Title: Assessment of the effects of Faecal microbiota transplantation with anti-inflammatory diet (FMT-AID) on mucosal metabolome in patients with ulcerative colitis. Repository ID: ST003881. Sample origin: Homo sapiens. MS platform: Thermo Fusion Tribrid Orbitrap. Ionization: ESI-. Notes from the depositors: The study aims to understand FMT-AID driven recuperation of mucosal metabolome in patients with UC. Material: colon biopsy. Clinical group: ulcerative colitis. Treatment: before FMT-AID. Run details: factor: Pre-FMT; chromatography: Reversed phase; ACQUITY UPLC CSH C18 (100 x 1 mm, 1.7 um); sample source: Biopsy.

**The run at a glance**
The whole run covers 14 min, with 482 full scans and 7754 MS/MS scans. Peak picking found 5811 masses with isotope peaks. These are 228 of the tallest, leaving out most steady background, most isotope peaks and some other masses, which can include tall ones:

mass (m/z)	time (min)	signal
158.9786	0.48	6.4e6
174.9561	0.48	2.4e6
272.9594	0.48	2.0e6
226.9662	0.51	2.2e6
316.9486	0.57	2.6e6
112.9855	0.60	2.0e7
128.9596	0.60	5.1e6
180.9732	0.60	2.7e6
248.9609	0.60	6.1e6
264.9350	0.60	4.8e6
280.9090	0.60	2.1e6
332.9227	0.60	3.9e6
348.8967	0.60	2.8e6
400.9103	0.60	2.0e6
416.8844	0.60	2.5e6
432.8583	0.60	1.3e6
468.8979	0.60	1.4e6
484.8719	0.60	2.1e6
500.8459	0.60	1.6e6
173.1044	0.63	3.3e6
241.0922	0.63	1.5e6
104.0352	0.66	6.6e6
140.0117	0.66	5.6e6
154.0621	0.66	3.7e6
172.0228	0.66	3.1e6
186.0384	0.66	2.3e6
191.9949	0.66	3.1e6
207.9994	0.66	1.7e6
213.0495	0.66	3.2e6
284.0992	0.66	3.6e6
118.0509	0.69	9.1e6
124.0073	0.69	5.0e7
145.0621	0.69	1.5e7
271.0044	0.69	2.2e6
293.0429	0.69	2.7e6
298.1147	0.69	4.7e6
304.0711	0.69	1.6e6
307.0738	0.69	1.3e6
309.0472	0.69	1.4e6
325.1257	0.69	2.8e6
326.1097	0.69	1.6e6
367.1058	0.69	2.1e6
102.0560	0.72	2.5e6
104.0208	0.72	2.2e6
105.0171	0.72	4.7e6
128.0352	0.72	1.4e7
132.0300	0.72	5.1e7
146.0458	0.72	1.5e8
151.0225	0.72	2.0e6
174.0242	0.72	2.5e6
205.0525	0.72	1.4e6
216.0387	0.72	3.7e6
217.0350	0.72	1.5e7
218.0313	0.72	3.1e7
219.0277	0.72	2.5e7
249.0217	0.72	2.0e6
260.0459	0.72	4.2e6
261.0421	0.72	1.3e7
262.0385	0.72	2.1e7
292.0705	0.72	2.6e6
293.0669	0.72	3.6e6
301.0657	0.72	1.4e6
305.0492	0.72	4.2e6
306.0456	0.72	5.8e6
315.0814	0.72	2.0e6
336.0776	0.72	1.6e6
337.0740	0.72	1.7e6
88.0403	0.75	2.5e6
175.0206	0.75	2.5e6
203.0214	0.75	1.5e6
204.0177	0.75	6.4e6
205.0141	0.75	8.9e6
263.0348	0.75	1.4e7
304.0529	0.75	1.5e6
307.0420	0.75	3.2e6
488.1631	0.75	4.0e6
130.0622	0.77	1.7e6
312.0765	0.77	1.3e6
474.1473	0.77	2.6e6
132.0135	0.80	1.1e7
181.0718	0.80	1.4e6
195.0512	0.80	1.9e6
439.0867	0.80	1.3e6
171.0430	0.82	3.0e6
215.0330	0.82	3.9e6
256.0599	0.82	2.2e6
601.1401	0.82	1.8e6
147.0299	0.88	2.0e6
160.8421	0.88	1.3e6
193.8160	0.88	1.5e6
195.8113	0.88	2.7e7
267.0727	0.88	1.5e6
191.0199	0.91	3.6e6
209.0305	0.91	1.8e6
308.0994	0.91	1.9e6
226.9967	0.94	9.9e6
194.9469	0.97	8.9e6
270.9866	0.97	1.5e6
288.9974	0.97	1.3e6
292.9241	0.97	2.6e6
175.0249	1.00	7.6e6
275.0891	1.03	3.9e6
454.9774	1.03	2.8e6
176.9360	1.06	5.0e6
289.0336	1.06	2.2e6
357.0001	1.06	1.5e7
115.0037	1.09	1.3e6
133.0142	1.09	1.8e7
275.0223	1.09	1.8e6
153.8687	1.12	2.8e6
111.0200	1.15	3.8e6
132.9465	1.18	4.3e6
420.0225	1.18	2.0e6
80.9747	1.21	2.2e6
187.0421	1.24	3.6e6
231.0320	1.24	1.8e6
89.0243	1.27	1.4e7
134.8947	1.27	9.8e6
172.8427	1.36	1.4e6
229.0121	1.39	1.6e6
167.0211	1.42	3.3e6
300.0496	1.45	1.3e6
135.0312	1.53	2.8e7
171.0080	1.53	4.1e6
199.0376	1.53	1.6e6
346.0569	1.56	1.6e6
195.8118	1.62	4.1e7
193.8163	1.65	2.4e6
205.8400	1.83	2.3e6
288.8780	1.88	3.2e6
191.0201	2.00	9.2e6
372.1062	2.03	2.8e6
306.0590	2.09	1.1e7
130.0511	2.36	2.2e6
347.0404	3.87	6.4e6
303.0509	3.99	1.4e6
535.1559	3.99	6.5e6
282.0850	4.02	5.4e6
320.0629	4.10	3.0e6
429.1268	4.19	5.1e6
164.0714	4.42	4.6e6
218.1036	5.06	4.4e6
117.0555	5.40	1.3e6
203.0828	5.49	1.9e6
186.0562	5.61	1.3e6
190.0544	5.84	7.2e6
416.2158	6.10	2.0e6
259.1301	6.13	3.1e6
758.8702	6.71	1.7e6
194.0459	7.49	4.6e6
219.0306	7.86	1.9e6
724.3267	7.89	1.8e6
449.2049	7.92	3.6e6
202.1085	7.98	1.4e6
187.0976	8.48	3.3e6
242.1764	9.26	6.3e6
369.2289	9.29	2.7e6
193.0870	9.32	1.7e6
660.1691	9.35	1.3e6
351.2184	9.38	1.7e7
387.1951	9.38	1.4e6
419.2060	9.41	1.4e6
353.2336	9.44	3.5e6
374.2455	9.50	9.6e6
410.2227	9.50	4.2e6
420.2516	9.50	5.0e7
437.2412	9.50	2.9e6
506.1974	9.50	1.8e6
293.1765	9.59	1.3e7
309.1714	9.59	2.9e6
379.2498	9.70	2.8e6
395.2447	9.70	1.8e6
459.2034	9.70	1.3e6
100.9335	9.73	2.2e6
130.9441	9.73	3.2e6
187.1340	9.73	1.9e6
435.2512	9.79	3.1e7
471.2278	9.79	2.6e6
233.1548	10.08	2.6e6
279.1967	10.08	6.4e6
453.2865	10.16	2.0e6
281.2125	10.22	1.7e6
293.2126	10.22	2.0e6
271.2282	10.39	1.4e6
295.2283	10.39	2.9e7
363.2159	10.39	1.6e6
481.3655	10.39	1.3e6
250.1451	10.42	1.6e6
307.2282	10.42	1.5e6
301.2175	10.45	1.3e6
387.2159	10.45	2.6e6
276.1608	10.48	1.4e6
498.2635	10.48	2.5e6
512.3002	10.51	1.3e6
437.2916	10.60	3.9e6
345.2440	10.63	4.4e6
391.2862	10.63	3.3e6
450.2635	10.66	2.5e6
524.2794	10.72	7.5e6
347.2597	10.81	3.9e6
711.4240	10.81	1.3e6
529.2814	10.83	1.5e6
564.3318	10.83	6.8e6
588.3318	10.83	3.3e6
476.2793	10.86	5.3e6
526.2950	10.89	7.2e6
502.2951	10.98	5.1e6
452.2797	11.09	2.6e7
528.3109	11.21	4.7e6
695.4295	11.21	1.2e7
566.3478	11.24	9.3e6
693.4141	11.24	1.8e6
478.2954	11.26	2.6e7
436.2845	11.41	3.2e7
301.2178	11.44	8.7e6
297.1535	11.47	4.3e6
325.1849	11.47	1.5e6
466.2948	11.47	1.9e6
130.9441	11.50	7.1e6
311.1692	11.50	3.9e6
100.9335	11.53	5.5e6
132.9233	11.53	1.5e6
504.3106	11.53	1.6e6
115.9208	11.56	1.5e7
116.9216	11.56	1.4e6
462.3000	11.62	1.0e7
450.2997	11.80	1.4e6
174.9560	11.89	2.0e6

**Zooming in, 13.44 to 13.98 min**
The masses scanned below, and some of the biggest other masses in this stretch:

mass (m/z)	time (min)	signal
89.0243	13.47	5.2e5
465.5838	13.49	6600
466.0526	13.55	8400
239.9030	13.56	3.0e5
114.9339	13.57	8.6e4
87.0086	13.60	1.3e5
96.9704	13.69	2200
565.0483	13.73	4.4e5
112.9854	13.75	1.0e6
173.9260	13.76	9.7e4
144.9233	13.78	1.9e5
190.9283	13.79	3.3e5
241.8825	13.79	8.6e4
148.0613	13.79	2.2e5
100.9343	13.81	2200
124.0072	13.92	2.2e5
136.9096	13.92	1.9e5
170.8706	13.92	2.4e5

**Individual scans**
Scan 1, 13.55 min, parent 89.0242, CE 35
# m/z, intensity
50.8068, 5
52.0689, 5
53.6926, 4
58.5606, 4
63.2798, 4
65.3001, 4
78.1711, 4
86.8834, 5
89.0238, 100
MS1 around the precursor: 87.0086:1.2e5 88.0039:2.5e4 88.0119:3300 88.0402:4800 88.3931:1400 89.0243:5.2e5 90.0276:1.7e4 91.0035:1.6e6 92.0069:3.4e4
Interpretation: Tentative composition C3H5O3-. This scan alone may not settle the call.

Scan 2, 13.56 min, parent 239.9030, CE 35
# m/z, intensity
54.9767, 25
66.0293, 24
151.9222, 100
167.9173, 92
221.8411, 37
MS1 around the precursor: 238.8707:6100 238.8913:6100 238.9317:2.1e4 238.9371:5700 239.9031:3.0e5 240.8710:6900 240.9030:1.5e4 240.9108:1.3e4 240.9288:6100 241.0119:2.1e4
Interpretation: Reads as inorganic or metal-containing ion. This scan alone may not settle the call. (p = 0.78)

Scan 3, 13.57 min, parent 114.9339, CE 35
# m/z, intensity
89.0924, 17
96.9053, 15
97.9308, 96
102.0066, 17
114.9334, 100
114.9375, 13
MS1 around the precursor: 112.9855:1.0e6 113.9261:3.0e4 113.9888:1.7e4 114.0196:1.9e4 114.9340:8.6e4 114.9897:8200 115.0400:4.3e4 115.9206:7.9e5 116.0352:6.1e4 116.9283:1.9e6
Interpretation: Reads as inorganic or metal-containing ion. (p = 0.65)

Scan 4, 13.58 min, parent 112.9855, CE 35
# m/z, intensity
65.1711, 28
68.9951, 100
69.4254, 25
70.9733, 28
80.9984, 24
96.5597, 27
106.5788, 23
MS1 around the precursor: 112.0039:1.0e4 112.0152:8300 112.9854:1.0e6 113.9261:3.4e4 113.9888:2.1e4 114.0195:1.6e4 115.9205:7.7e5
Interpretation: Tentative composition C2F3O2-. Some main peaks are unassigned, so the spectrum may be mixed.

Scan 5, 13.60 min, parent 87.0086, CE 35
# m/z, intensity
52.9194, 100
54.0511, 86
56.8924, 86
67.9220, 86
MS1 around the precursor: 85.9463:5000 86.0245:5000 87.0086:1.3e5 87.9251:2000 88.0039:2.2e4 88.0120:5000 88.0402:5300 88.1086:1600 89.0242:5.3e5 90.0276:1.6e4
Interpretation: Reads as inorganic or metal-containing ion. (p = 0.65)

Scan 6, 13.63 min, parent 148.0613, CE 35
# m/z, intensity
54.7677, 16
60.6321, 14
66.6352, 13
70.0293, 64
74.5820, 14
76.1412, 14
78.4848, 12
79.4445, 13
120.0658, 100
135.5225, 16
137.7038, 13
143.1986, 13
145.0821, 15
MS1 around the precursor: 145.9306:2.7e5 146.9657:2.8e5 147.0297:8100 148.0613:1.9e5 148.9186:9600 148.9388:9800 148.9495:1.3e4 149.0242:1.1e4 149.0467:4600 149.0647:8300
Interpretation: Likely formula C5H11NO4 ([M-H]-, ion C5H10NO4-). This scan alone may not settle the call. (p = 0.71).
Candidates for C5H11NO4 [M-H]-, with the chance of each:
- N-[1,3-dihydroxy-2-(hydroxymethyl)propan-2-yl]formamide, O=CNC(CO)(CO)CO: 31%
- N-(2,3,4-trihydroxybutyl)formamide, O=CNCC(O)C(O)CO: 3%
- something else: 66%
Annotated peaks:
- 70.0293 C3H4NO- (loss of C2H6O3)
- 120.0658 C4H10NO3- (loss of CO)

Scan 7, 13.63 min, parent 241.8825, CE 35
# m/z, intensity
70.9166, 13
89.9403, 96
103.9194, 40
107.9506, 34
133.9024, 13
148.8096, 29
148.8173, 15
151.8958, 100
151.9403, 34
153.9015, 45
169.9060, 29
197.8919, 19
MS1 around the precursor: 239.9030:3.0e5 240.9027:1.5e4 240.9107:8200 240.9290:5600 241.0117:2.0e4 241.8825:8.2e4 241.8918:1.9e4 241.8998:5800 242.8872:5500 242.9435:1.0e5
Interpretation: Reads as inorganic or metal-containing ion. (p = 0.80)

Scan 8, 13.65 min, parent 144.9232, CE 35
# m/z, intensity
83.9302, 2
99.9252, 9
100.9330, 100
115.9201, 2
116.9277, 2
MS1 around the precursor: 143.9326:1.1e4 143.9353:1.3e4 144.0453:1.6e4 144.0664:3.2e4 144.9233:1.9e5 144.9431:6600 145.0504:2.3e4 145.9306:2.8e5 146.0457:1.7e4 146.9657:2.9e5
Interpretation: Reads as inorganic or metal-containing ion. (p = 0.80)

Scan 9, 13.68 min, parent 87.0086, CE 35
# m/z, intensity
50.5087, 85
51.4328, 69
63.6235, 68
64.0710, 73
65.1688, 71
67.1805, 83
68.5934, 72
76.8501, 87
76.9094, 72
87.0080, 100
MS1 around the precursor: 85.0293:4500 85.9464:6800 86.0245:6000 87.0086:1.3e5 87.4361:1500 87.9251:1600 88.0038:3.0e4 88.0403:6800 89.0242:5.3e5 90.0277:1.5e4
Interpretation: Tentative composition C3H3O3-. Possibly formed in the source. Some main peaks are unassigned, so the spectrum may be mixed.

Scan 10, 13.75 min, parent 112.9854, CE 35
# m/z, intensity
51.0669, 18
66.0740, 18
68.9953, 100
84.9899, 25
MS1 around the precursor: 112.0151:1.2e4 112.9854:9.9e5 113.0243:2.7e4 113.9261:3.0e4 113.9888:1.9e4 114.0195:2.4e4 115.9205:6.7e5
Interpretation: Tentative composition C2F3O2-. (p = 0.52).
Annotated peaks:
- 68.9953 CF3- (loss of CO2)
- 84.9899 CF3O- (loss of CO)

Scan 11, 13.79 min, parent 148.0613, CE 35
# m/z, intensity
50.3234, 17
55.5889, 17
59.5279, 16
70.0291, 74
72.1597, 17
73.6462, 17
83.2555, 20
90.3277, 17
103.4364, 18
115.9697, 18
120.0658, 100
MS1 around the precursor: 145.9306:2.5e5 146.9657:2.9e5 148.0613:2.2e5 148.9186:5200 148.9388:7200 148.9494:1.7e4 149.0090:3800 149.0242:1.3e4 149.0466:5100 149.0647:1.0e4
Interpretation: Likely formula C5H11NO4 ([M-H]-, ion C5H10NO4-). This scan alone may not settle the call. (p = 0.71).
Candidates for C5H11NO4 [M-H]-, with the chance of each:
- N-[1,3-dihydroxy-2-(hydroxymethyl)propan-2-yl]formamide, O=CNC(CO)(CO)CO: 31%
- N-(2,3,4-trihydroxybutyl)formamide, O=CNCC(O)C(O)CO: 3%
- something else: 66%
Annotated peaks:
- 70.0291 C3H4NO- (loss of C2H6O3)
- 120.0658 C4H10NO3- (loss of CO)

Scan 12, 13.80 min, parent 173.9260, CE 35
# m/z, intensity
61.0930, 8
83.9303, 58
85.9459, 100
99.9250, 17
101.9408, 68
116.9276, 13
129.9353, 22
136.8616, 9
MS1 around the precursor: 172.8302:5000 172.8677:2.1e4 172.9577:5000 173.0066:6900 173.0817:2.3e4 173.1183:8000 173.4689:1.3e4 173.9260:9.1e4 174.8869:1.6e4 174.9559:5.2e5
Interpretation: Reads as inorganic or metal-containing ion. (p = 0.80)

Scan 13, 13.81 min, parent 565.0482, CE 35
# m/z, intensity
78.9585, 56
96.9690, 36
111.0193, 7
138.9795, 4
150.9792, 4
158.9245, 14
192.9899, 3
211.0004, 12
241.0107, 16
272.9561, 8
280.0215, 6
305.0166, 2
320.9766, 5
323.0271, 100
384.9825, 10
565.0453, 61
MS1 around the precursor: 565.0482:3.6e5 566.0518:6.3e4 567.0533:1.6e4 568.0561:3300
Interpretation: Likely formula C15H24N2O17P2 ([M-H]-, ion C15H23N2O17P2-). (p = 1.00). Class: Pyrimidine nucleotides.
Annotated peaks:
- 78.9585 O3P-
- 96.9690 H2O4P-
- 111.0193 C4H3N2O2-
- 211.0004 C5H8O7P-
- 241.0107 C6H10O8P-
- 280.0215 C8H11NO8P-
- 320.9766 C6H11O11P2-
- 384.9825 C9H11N2O11P2-
- 565.0453 C15H23N2O17P2- precursor

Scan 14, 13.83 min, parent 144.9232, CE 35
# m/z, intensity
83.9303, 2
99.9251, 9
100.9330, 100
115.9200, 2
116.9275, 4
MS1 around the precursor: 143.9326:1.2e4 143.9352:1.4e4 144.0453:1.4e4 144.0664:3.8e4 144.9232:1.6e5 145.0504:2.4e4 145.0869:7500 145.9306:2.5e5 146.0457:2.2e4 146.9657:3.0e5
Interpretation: Reads as inorganic or metal-containing ion. (p = 0.80)

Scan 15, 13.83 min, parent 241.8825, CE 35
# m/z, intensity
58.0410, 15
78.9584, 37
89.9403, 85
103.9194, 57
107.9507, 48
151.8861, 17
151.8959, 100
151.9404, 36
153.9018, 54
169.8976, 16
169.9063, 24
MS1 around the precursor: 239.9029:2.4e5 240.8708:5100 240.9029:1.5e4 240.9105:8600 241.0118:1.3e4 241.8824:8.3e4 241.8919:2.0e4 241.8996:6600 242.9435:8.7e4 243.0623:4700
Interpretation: Reads as inorganic or metal-containing ion. (p = 0.80)

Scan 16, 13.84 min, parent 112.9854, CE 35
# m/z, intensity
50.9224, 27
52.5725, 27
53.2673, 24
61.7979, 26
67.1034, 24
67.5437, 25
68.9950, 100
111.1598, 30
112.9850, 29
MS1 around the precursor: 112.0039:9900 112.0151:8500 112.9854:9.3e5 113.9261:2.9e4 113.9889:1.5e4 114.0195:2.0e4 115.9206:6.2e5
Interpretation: The ion is C2F3O2-. This scan alone may not settle the call. Some main peaks are unassigned, so the spectrum may be mixed.

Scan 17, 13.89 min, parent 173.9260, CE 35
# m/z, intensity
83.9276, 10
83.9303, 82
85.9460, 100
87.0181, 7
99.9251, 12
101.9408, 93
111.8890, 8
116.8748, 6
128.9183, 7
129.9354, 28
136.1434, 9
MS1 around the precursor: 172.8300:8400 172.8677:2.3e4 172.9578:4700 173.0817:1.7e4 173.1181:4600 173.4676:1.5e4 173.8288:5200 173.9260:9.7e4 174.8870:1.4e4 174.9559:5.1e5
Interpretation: Reads as inorganic or metal-containing ion. (p = 0.80)

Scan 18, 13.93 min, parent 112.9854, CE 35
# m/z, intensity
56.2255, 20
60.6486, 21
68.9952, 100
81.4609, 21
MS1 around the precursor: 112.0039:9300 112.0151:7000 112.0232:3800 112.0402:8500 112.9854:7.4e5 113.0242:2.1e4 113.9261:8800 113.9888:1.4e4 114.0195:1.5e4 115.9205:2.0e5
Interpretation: The ion is C2F3O2-. This scan alone may not settle the call. (p = 0.97).
Annotated peaks:
- 68.9952 CF3- (loss of CO2)

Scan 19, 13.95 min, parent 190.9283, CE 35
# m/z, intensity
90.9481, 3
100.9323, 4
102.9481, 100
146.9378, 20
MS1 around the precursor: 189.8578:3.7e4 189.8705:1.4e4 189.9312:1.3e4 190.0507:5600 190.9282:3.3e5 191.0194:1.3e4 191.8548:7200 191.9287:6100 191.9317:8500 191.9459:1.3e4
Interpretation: Reads as inorganic or metal-containing ion. (p = 0.80)

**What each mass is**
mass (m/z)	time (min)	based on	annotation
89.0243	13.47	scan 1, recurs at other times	tentatively C3H5O3- (perhaps background, or a peak's tail)
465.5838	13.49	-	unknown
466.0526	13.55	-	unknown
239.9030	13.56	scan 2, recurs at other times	probably an inorganic or metal-containing ion (perhaps background, or a peak's tail)
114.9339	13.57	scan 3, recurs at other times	probably an inorganic or metal-containing ion (perhaps background, or a peak's tail)
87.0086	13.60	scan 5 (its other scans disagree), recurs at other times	probably an inorganic or metal-containing ion (perhaps background, or a peak's tail)
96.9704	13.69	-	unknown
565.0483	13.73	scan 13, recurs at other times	probably C15H24N2O17P2 [M-H]- (perhaps background, or a peak's tail)
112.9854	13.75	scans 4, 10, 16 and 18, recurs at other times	tentatively C2F3O2- (the spectrum may be mixed) (perhaps background, or a peak's tail)
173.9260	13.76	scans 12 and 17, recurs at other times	probably an inorganic or metal-containing ion (perhaps background, or a peak's tail)
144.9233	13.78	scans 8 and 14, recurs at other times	probably an inorganic or metal-containing ion (perhaps background, or a peak's tail)
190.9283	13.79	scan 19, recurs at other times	probably an inorganic or metal-containing ion (perhaps background, or a peak's tail)
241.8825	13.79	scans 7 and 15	probably an inorganic or metal-containing ion
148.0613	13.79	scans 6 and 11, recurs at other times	probably C5H11NO4 [M-H]- (perhaps background, or a peak's tail)
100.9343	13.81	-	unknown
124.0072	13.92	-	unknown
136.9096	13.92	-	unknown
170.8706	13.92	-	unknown